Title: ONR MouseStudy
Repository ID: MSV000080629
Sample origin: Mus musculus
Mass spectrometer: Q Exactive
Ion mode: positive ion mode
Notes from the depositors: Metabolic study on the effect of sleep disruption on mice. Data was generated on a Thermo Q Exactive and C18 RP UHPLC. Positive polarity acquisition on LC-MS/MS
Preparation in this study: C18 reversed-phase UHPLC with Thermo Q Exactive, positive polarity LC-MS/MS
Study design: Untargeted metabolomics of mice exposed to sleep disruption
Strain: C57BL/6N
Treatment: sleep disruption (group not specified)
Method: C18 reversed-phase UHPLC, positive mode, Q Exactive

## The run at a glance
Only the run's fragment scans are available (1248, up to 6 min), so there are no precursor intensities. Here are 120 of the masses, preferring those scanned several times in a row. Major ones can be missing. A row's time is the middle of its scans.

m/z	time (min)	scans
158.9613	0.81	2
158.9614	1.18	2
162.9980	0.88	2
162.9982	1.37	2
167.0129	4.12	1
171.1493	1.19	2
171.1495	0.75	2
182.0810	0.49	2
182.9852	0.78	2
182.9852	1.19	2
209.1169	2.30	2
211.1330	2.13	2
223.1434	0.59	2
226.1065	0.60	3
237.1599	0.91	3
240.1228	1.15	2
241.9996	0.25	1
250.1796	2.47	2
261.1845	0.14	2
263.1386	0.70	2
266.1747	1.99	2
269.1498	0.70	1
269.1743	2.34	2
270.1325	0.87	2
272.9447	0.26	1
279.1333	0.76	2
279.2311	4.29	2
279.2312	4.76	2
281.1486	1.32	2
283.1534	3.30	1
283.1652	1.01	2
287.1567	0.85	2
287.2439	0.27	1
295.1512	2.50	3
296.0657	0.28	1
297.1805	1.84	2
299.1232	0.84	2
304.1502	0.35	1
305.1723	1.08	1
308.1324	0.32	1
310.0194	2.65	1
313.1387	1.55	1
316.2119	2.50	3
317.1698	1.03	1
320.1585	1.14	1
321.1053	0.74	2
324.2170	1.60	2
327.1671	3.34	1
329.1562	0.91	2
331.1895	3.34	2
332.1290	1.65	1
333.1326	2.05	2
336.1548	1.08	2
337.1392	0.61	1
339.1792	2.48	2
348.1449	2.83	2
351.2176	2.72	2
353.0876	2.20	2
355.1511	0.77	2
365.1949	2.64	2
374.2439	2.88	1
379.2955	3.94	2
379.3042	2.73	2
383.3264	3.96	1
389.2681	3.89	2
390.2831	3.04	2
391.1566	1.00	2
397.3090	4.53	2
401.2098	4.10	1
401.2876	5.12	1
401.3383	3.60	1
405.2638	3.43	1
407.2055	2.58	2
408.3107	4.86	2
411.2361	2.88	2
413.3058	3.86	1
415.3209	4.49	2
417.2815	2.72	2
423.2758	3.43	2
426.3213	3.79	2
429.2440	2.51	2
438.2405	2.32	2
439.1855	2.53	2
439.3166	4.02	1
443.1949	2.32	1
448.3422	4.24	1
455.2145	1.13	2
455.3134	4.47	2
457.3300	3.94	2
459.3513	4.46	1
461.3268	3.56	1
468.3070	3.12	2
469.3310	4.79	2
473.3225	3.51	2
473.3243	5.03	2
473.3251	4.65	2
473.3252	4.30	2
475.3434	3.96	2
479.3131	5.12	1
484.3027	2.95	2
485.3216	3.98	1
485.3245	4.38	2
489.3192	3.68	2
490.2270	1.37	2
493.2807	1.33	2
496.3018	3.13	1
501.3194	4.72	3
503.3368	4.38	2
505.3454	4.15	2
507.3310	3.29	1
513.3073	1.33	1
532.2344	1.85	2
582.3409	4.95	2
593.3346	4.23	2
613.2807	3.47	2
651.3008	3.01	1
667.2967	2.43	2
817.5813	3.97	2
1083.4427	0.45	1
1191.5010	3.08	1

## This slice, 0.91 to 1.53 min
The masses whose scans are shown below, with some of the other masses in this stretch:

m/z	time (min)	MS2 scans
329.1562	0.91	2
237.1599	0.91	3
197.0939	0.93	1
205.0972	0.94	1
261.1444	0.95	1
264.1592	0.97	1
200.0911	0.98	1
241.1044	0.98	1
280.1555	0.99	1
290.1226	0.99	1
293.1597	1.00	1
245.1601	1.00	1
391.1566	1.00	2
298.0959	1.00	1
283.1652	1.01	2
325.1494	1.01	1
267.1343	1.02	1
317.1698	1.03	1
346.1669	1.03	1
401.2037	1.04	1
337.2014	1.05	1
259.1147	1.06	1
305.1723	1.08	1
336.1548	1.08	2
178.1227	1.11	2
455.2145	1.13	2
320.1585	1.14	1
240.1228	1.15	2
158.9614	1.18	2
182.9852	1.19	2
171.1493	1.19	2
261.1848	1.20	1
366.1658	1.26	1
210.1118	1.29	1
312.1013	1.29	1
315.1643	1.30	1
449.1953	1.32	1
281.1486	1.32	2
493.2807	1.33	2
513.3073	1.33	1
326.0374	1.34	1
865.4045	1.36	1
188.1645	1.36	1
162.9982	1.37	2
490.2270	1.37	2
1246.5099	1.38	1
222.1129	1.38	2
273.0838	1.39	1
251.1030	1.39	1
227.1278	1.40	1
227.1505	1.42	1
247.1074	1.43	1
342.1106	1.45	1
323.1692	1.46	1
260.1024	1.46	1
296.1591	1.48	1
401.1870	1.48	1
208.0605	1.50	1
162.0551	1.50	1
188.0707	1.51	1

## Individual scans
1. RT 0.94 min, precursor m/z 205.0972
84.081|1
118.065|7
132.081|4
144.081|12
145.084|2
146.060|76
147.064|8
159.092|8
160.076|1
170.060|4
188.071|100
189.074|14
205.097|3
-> Tryptophan, C11H12N2O2, [M+H]+, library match (level 2). SMILES C(N)(Cc1c[nH]c2ccccc12)C(=O)O Ambiguous: O=C(O)CNCc1c[nH]c2ccccc12 fits too. Belongs to Indoles and derivatives.
Peak assignments: 118.065 C8H8N+ (C3H5NO2 lost); 132.081 C9H10N+ (C2H3NO2 lost); 144.081 C10H10N+ (CH3NO2 lost); 146.060 C9H8NO+ (C2H5NO lost); 159.092 C10H11N2+ (CH2O2 lost); 160.076 C10H10NO+ (CH3NO lost); 170.060 C11H8NO+ (H2O + NH3 lost); 188.071 C11H10NO2+ (NH3 lost); 205.097 C11H13N2O2+ (precursor)

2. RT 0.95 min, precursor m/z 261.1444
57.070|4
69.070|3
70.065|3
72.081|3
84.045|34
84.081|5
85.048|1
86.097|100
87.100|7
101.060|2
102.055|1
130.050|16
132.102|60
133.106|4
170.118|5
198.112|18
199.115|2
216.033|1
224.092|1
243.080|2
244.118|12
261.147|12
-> Neutral formula C11H20N2O5 ([M+H]+); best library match gamma-Glutamylleucine, SMILES CC(C)CC(N=C(O)CCC(N)C(=O)O)C(=O)O. Stereochemistry is not determined. Class: Carboxylic acids and derivatives.
Peak assignments: 84.045 C4H6NO+; 86.097 C5H12N+; 102.055 C4H8NO2+; 130.050 C5H8NO3+; 132.102 C6H14NO2+; 170.118 C9H16NO2+ (C2H5NO3 lost); 198.112 C10H16NO3+ (CH5NO2 lost); 244.118 C11H18NO5+ (NH3 lost); 261.147 C11H21N2O5+ (precursor)

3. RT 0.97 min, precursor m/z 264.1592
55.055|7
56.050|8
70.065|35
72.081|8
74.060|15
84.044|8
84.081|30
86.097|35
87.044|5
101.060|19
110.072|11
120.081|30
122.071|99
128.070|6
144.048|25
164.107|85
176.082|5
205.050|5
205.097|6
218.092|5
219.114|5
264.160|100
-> Ion formula C15H22NO3+; adduct and structure open. Confidence 0.93.
Peak assignments: 55.055 C4H7+; 56.050 C3H6N+; 70.065 C4H8N+; 72.081 C4H10N+; 74.060 C3H8NO+; 84.044 C4H6NO+; 84.081 C5H10N+; 86.097 C5H12N+; 87.044 C4H7O2+; 101.060 C5H9O2+; 120.081 C8H10N+; 128.070 C6H10NO2+; 164.107 C10H14NO+; 264.160 C15H22NO3+ (precursor)

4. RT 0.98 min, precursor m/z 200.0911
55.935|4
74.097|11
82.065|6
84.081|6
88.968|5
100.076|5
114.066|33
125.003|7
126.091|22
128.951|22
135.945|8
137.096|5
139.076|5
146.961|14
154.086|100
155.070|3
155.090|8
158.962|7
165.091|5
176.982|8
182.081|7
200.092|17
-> Ion formula C9H14NO4+; adduct and structure open. Confidence 1.00.
Peak assignments: 82.065 C5H8N+; 84.081 C5H10N+; 100.076 C5H10NO+; 126.091 C7H12NO+ (C2H2O3 lost); 139.076 C8H11O2+ (CH3NO2 lost); 154.086 C8H12NO2+ (CH2O2 lost); 182.081 C9H12NO3+ (H2O lost); 200.092 C9H14NO4+ (precursor)
Structure candidates for C9H13NO4 [M+H]+, most likely first: 1-(2-oxopropanoyl)piperidine-2-carboxylic acid, CC(=O)C(=O)N1CCCCC1C(=O)O (0.15); not listed (0.85)

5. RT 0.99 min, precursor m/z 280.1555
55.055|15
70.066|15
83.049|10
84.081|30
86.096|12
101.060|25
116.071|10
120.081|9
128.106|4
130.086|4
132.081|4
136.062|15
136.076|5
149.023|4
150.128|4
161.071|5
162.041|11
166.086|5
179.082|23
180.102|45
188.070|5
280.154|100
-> Ion formula probably C15H22NO4+. This scan alone may not settle the call. Confidence 0.65.
Peak assignments: 55.055 C4H7+; 70.066 C4H8N+; 83.049 C5H7O+; 84.081 C5H10N+; 86.096 C5H12N+; 101.060 C5H9O2+; 116.071 C5H10NO2+; 120.081 C8H10N+; 128.106 C7H14NO+; 130.086 C6H12NO2+; 132.081 C9H10N+; 136.076 C8H10NO+; 149.023 C8H5O3+; 150.128 C10H16N+; 166.086 C9H12NO2+; 180.102 C10H14NO2+; 280.154 C15H22NO4+ (precursor)

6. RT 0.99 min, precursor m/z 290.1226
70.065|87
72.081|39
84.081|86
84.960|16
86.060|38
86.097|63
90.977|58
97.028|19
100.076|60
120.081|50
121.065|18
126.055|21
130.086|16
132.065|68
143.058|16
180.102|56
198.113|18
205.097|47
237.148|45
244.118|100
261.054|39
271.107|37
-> C12H20NO7+; most likely C12H19NO7 as [M+H]+. No structure assigned. This scan alone may not settle the call. Confidence 0.74.
Peak assignments: 70.065 C4H8N+; 72.081 C4H10N+; 84.081 C5H10N+; 86.060 C4H8NO+; 86.097 C5H12N+; 97.028 C5H5O2+; 100.076 C5H10NO+; 120.081 C8H10N+; 121.065 C8H9O+; 126.055 C6H8NO2+; 130.086 C6H12NO2+; 132.065 C5H10NO3+; 180.102 C10H14NO2+; 198.113 C10H16NO3+ (C2H4O4 lost); 244.118 C11H18NO5+ (CH2O2 lost); 271.107 C12H17NO6+•

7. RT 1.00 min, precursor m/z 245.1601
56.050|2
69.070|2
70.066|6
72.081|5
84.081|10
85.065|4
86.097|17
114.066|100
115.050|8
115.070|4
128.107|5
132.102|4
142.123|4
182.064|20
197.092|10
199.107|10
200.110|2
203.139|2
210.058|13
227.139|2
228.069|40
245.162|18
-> C10H21N4O3+; most likely C10H20N4O3 as [M+H]+. No structure assigned. Confidence 0.98. Likely class: Carboxylic acids and derivatives.
Peak assignments: 70.066 C4H8N+; 72.081 C4H10N+; 84.081 C5H10N+; 85.065 C5H9O+; 86.097 C5H12N+; 114.066 C4H8N3O+; 115.050 C4H7N2O2+; 128.107 C7H14NO+; 199.107 C9H15N2O3+ (CH6N2 lost); 245.162 C10H21N4O3+ (precursor)
Structure candidates for C10H20N4O3 [M+H]+, most likely first: CCC(C)C(NC(=O)CN(C)C(=N)N)C(=O)O (0.16); CC(C)CC(NC(=O)CN(C)C(=N)N)C(=O)O (0.11); not listed (0.73)

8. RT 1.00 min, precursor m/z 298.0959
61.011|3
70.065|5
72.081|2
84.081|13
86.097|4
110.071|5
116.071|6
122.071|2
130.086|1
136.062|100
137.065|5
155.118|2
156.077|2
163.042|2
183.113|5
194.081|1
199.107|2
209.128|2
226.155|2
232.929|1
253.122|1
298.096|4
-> 5'-methylthioadenosine, CSCC1OC(n2cnc3c(N)ncnc32)C(O)C1O; C11H15N5O3S, [M+H]+. No standard was run. Confidence 0.90. Likely class: 5'-deoxyribonucleosides.
Peak assignments: 70.065 C4H8N+; 84.081 C5H10N+; 86.097 C5H12N+; 110.071 C5H8N3+; 116.071 C5H10NO2+; 136.062 C5H6N5+ protonated adenine; 183.113 C9H15N2O2+; 298.096 C11H16N5O3S+ (precursor)
Structure candidates for C11H15N5O3S [M+H]+, most likely first: 5'-methylthioadenosine, CSCC1OC(n2cnc3c(N)ncnc32)C(O)C1O (0.90); not listed (0.10)

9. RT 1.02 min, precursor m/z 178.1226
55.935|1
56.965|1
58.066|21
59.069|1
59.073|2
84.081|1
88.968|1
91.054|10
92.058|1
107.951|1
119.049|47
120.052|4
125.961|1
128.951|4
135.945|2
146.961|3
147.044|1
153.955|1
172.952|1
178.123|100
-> Ion formula C11H16NO+; adduct and structure open. Confidence 1.00. Likely class: Benzene and substituted derivatives.
Peak assignments: 58.066 C3H8N+; 91.054 C7H7+ (C4H9NO lost); 119.049 C8H7O+ (C3H9N lost); 178.123 C11H16NO+ (precursor)
Structure candidates for C11H16NO [M]+, most likely first: (3-formylphenyl)methyl-trimethylazanium, C[N+](C)(C)Cc1cccc(C=O)c1 (0.34); (2-formylphenyl)methyl-trimethylazanium, C[N+](C)(C)Cc1ccccc1C=O (0.27); trimethyl(phenacyl)azanium, C[N+](C)(C)CC(=O)c1ccccc1 (0.16); (4-formylphenyl)methyl-trimethylazanium, C[N+](C)(C)Cc1ccc(C=O)cc1 (0.04); not listed (0.19)

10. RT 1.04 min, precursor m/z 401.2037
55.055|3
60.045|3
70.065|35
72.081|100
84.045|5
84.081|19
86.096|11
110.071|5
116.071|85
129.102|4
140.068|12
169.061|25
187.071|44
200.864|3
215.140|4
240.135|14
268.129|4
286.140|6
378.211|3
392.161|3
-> C17H29N4O7+; most likely C17H28N4O7 as [M+H]+. No structure assigned. Confidence 0.93.
Peak assignments: 70.065 C4H8N+; 72.081 C4H10N+; 84.045 C4H6NO+; 84.081 C5H10N+; 86.096 C5H12N+; 110.071 C5H8N3+; 116.071 C5H10NO2+; 169.061 C7H9N2O3+; 187.071 C7H11N2O4+; 240.135 C11H18N3O3+; 286.140 C12H20N3O5+
Structure candidates for C17H28N4O7 [M+H]+, most likely first: CC(C)C(NC(=O)CNC(=O)C(N)CCC(=O)O)C(=O)N1CCCC1C(=O)O (in silico) (0.16); not listed (0.84)

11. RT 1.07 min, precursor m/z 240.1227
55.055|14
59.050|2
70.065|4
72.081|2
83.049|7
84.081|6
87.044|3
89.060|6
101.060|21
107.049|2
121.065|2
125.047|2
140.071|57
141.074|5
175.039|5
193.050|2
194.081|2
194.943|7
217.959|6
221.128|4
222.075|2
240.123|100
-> Ion formula C12H18NO4+; adduct and structure open. Confidence 0.99.
Peak assignments: 55.055 C4H7+; 70.065 C4H8N+; 83.049 C5H7O+; 84.081 C5H10N+; 87.044 C4H7O2+; 89.060 C4H9O2+; 101.060 C5H9O2+; 140.071 C7H10NO2+; 240.123 C12H18NO4+ (precursor)
Structure candidates for C12H17NO4 [M+H]+, most likely first: CCc1c(O)c(=O)ccn1CCCCC(=O)O (in silico) (0.17); not listed (0.83)

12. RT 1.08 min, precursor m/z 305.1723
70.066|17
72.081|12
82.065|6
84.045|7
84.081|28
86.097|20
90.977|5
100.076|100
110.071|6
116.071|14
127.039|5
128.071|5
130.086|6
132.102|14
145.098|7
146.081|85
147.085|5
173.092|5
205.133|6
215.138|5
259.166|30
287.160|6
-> C13H25N2O6+; most likely C13H24N2O6 as [M+H]+. No structure assigned. Confidence 0.98. Likely class: Carboxylic acids and derivatives.
Peak assignments: 70.066 C4H8N+; 72.081 C4H10N+; 82.065 C5H8N+; 84.045 C4H6NO+; 84.081 C5H10N+; 86.097 C5H12N+; 100.076 C5H10NO+; 116.071 C5H10NO2+; 127.039 C6H7O3+; 128.071 C6H10NO2+; 130.086 C6H12NO2+; 132.102 C6H14NO2+; 145.098 C6H13N2O2+; 146.081 C6H12NO3+; 173.092 C7H13N2O3+; 205.133 C12H17N2O+; 215.138 C10H19N2O3+ (C3H6O3 lost); 259.166 C12H23N2O4+ (CH2O2 lost); 287.160 C13H23N2O5+ (H2O lost)
Structure candidates for C13H24N2O6 [M+H]+, most likely first: CCC(C)C(NC(=O)C(NC(C)C(=O)O)C(C)O)C(=O)O (in silico) (0.05); CCC(C)C(NC(=O)C(C)NC(C(=O)O)C(C)O)C(=O)O (in silico) (0.05); not listed (0.90)

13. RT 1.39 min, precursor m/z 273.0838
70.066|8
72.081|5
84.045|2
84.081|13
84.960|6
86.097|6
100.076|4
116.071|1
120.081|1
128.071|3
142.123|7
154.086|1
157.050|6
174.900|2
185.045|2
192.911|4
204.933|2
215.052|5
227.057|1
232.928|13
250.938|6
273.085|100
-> Ion formula C12H14N2NaO4+; adduct and structure open. This ion alone may not settle the call. Confidence 0.94.
Peak assignments: 70.066 C4H8N+; 72.081 C4H10N+; 84.045 C4H6NO+; 84.081 C5H10N+; 100.076 C5H10NO+; 116.071 C5H10NO2+; 120.081 C8H10N+; 128.071 C6H10NO2+; 154.086 C8H12NO2+; 157.050 C7H9O4+; 185.045 C9H8NNaO2+•; 227.057 C11H10NNaO3+•; 273.085 C12H14N2NaO4+ (precursor)

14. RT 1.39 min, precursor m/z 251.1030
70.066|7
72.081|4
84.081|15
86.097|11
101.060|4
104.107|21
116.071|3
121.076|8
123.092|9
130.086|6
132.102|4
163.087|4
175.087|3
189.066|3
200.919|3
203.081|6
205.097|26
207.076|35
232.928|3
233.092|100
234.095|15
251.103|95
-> Ion formula C12H15N2O4+; adduct and structure open. Confidence 0.96.
Peak assignments: 70.066 C4H8N+; 84.081 C5H10N+; 121.076 C7H9N2+; 123.092 C7H11N2+; 130.086 C6H12NO2+; 203.081 C11H11N2O2+ (CH4O2 lost); 205.097 C11H13N2O2+ (CH2O2 lost); 207.076 C10H11N2O3+ (C2H4O lost); 233.092 C12H13N2O3+ (H2O lost); 251.103 C12H15N2O4+ (precursor)

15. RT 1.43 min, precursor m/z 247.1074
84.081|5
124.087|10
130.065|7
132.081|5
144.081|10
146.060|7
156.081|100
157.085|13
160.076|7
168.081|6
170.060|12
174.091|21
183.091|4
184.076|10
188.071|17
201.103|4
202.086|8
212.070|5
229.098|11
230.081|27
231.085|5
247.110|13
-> C13H15N2O3+; most likely C13H14N2O3 as [M+H]+. No structure assigned. Confidence 0.95.
Peak assignments: 84.081 C5H10N+; 130.065 C9H8N+; 132.081 C9H10N+; 144.081 C10H10N+; 146.060 C9H8NO+; 156.081 C11H10N+ (C2H5NO3 lost); 160.076 C10H10NO+ (C3H5NO2 lost); 168.081 C12H10N+ (CH5NO3 lost); 170.060 C11H8NO+ (C2H7NO2 lost); 174.091 C11H12NO+ (C2H3NO2 lost); 184.076 C12H10NO+ (CH5NO2 lost); 188.071 C11H10NO2+ (C2H5NO lost); 201.103 C12H13N2O+ (CH2O2 lost); 202.086 C12H12NO2+ (CH3NO lost); 212.070 C13H10NO2+ (H2O + NH3 lost); 229.098 C13H13N2O2+ (H2O lost); 230.081 C13H12NO3+ (NH3 lost); 247.110 C13H15N2O3+ (precursor)
Structure candidates for C13H14N2O3 [M+H]+, most likely first: O=C(O)C1Cc2c([nH]c3ccccc23)C(CO)N1 (0.43); 2-amino-5-(1H-indol-3-yl)-4-oxopentanoic acid, NC(CC(=O)Cc1c[nH]c2ccccc12)C(=O)O (0.04); not listed (0.53)

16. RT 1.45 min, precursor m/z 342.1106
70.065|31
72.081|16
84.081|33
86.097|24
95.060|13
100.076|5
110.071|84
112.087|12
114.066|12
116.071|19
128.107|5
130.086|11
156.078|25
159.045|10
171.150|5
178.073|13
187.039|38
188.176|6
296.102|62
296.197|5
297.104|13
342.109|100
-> C17H16N3O5+; most likely C17H15N3O5 as [M+H]+. No structure assigned. Confidence 0.74.
Peak assignments: 70.065 C4H8N+; 84.081 C5H10N+; 95.060 C5H7N2+; 100.076 C5H10NO+; 110.071 C5H8N3+; 112.087 C5H10N3+; 114.066 C4H8N3O+; 116.071 C5H10NO2+; 156.078 C6H10N3O2+; 159.045 C10H7O2+; 178.073 C9H10N2O2+•; 187.039 C11H7O3+; 296.102 C16H14N3O3+ (CH2O2 lost); 342.109 C17H16N3O5+ (precursor)

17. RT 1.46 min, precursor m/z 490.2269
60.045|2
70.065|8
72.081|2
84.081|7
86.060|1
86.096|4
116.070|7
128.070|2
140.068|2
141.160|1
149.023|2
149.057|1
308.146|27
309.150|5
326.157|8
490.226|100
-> Ion formula C22H36NO11+; adduct and structure open. Confidence 0.92. Likely class: Prenol lipids. This scan alone may not settle the call.
Peak assignments: 60.045 C2H6NO+; 70.065 C4H8N+; 72.081 C4H10N+; 84.081 C5H10N+; 86.060 C4H8NO+; 86.096 C5H12N+; 116.070 C5H10NO2+; 128.070 C6H10NO2+; 149.023 C8H5O3+; 490.226 C22H36NO11+ (precursor)
Structure candidates, most likely first: C=CC1C(OC2OC(CO)C(O)C(O)C2O)OC=C(C(=O)OC)C1CC(=O)OCC[N+](C)(C)C as [M]+ (in silico) (0.12); C=C(C)CCOC(=O)CC1C(C(=O)OC)=COC(OC2OC(CO)C(O)C(O)C2O)C1=CC as [M+NH4]+ (0.11); not listed (0.77)

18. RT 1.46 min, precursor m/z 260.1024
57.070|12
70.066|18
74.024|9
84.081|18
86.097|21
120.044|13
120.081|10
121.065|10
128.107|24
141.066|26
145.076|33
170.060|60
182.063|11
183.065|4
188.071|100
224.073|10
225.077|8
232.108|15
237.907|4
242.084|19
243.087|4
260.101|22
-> Ion formula C13H14N3O3+; adduct and structure open. This scan alone may not settle the call. Confidence 0.90.
Peak assignments: 57.070 C4H9+; 70.066 C4H8N+; 74.024 C2H4NO2+; 84.081 C5H10N+; 120.044 C7H6NO+; 120.081 C8H10N+; 121.065 C8H9O+; 141.066 C6H9N2O2+; 145.076 C9H9N2+; 170.060 C11H8NO+ (C2H6N2O2 lost); 188.071 C11H10NO2+ (C2H4N2O lost); 232.108 C12H14N3O2+ (CO lost); 260.101 C13H14N3O3+ (precursor)

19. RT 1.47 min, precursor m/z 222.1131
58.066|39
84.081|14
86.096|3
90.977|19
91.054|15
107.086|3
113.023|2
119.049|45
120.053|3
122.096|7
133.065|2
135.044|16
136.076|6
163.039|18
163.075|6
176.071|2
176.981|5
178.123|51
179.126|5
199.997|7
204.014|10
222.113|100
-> Ion formula C12H16NO3+; adduct and structure open. Confidence 1.00.
Peak assignments: 58.066 C3H8N+; 84.081 C5H10N+; 86.096 C5H12N+; 91.054 C7H7+; 107.086 C8H11+; 113.023 C5H5O3+; 119.049 C8H7O+; 122.096 C8H12N+; 133.065 C9H9O+ (C3H7NO2 lost); 135.044 C8H7O2+ (C4H9NO lost); 136.076 C8H10NO+ (C4H6O2 lost); 163.039 C9H7O3+ (C3H9N lost); 163.075 C10H11O2+ (C2H5NO lost); 176.071 C10H10NO2+ (C2H6O lost); 178.123 C11H16NO+ (CO2 lost); 222.113 C12H16NO3+ (precursor)
Structure candidates for C12H16NO3 [M]+, most likely first: C[N+](C)(C)CC(=O)c1ccc(C(=O)O)cc1 (in silico) (0.09); C[N+](C)(C)C(C(=O)O)C(=O)c1ccccc1 (in silico) (0.07); not listed (0.84)

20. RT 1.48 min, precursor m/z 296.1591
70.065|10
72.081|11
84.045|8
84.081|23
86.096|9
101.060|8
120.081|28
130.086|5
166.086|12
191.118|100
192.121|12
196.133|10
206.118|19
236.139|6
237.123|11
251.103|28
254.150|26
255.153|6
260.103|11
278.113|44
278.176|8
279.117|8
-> C14H22N3O4+; most likely C14H18N2O4 as [M+NH4]+. No structure assigned. This scan alone may not settle the call. Confidence 0.75.
Peak assignments: 70.065 C4H8N+; 72.081 C4H10N+; 84.045 C4H6NO+; 84.081 C5H10N+; 86.096 C5H12N+; 101.060 C5H9O2+; 120.081 C8H10N+; 130.086 C6H12NO2+; 166.086 C9H12NO2+; 191.118 C11H15N2O+; 196.133 C11H18NO2+; 206.118 C12H16NO2+ (C2H6N2O2 lost); 236.139 C12H18N3O2+ (C2H4O2 lost); 237.123 C12H17N2O3+ (C2H5NO lost); 251.103 C12H15N2O4+ (C2H7N lost); 254.150 C12H20N3O3+ (C2H2O lost)

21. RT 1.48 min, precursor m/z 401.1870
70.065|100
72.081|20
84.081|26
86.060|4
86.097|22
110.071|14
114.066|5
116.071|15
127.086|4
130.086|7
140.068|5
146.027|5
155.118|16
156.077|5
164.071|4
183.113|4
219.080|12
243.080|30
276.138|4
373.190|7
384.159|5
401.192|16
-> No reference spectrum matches. Ranked ion formulas (unconfirmed): C17H29N4O5S+, score 0.12. By mass alone: 116.071 C5H10NO2+, 86.097 C5H12N+, 84.081 C5H10N+, 72.081 C4H10N+, 70.065 C4H8N+. Possible markers: 86.097 (leucine or isoleucine immonium), 84.081 (lysine or pipecolate immonium), 70.065 (proline immonium).

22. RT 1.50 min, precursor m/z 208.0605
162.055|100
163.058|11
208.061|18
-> C10H10NO4+; most likely C10H9NO4 as [M+H]+. No structure assigned. Confidence 0.94.
Peak assignments: 162.055 C9H8NO2+ (CH2O2 lost); 208.061 C10H10NO4+ (precursor)

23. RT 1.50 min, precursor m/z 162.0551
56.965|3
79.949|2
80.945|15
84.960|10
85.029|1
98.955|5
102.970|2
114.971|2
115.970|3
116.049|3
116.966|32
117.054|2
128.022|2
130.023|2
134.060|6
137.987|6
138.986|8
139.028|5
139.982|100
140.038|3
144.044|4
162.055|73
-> Ion formula probably C9H8NO2+. Possibly formed in the source. Some main peaks are unassigned, so the spectrum may be mixed.

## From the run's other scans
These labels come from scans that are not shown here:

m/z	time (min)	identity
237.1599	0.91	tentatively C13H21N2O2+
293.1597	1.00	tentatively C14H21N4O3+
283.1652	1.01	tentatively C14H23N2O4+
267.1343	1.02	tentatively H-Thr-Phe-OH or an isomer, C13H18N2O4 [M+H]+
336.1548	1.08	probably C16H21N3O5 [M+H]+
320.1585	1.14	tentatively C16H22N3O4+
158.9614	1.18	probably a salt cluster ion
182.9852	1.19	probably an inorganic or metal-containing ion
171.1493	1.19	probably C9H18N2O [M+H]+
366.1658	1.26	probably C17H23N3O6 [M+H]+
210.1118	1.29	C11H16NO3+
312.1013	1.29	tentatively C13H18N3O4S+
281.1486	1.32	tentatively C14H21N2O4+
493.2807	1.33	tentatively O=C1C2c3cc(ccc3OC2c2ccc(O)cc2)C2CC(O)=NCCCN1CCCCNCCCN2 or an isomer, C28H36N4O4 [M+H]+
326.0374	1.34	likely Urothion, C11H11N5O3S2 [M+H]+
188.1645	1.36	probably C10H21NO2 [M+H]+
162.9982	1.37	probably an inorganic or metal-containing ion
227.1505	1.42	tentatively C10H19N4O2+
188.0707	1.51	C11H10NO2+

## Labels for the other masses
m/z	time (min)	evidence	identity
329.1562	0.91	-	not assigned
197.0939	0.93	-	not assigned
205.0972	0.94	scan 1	putatively Tryptophan or an isomer, C11H12N2O2 [M+H]+
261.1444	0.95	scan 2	putatively gamma-Glutamylleucine or an isomer, C11H20N2O5 [M+H]+
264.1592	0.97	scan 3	C15H22NO3+
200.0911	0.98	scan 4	C9H14NO4+
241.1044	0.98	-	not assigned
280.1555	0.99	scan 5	tentatively C15H22NO4+
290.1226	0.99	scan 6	probably C12H19NO7 [M+H]+
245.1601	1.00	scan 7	probably C10H20N4O3 [M+H]+
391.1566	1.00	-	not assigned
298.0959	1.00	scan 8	5'-methylthioadenosine, C11H15N5O3S [M+H]+
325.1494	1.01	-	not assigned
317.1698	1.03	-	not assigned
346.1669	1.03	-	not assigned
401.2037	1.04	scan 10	probably C17H28N4O7 [M+H]+
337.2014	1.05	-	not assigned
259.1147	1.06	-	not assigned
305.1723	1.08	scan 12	probably C13H24N2O6 [M+H]+
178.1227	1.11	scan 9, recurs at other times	C11H16NO+ (perhaps background, or a peak's tail)
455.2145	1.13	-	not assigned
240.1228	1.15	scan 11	C12H18NO4+
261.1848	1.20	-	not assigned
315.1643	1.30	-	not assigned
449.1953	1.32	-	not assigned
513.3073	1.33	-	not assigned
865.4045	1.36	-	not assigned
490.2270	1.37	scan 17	probably C22H36NO11+
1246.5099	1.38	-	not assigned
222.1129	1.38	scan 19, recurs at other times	C12H16NO3+ (perhaps background, or a peak's tail)
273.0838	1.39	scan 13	probably C12H14N2NaO4+
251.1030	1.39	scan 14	C12H15N2O4+
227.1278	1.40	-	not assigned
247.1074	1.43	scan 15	probably C13H14N2O3 [M+H]+
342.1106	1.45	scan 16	probably C17H15N3O5 [M+H]+
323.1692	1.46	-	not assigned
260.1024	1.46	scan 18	probably C13H14N3O3+
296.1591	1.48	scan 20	probably C14H18N2O4 [M+NH4]+
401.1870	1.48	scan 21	not assigned
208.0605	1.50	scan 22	probably C10H9NO4 [M+H]+
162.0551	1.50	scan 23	tentatively C9H8NO2+ (the spectrum may be mixed)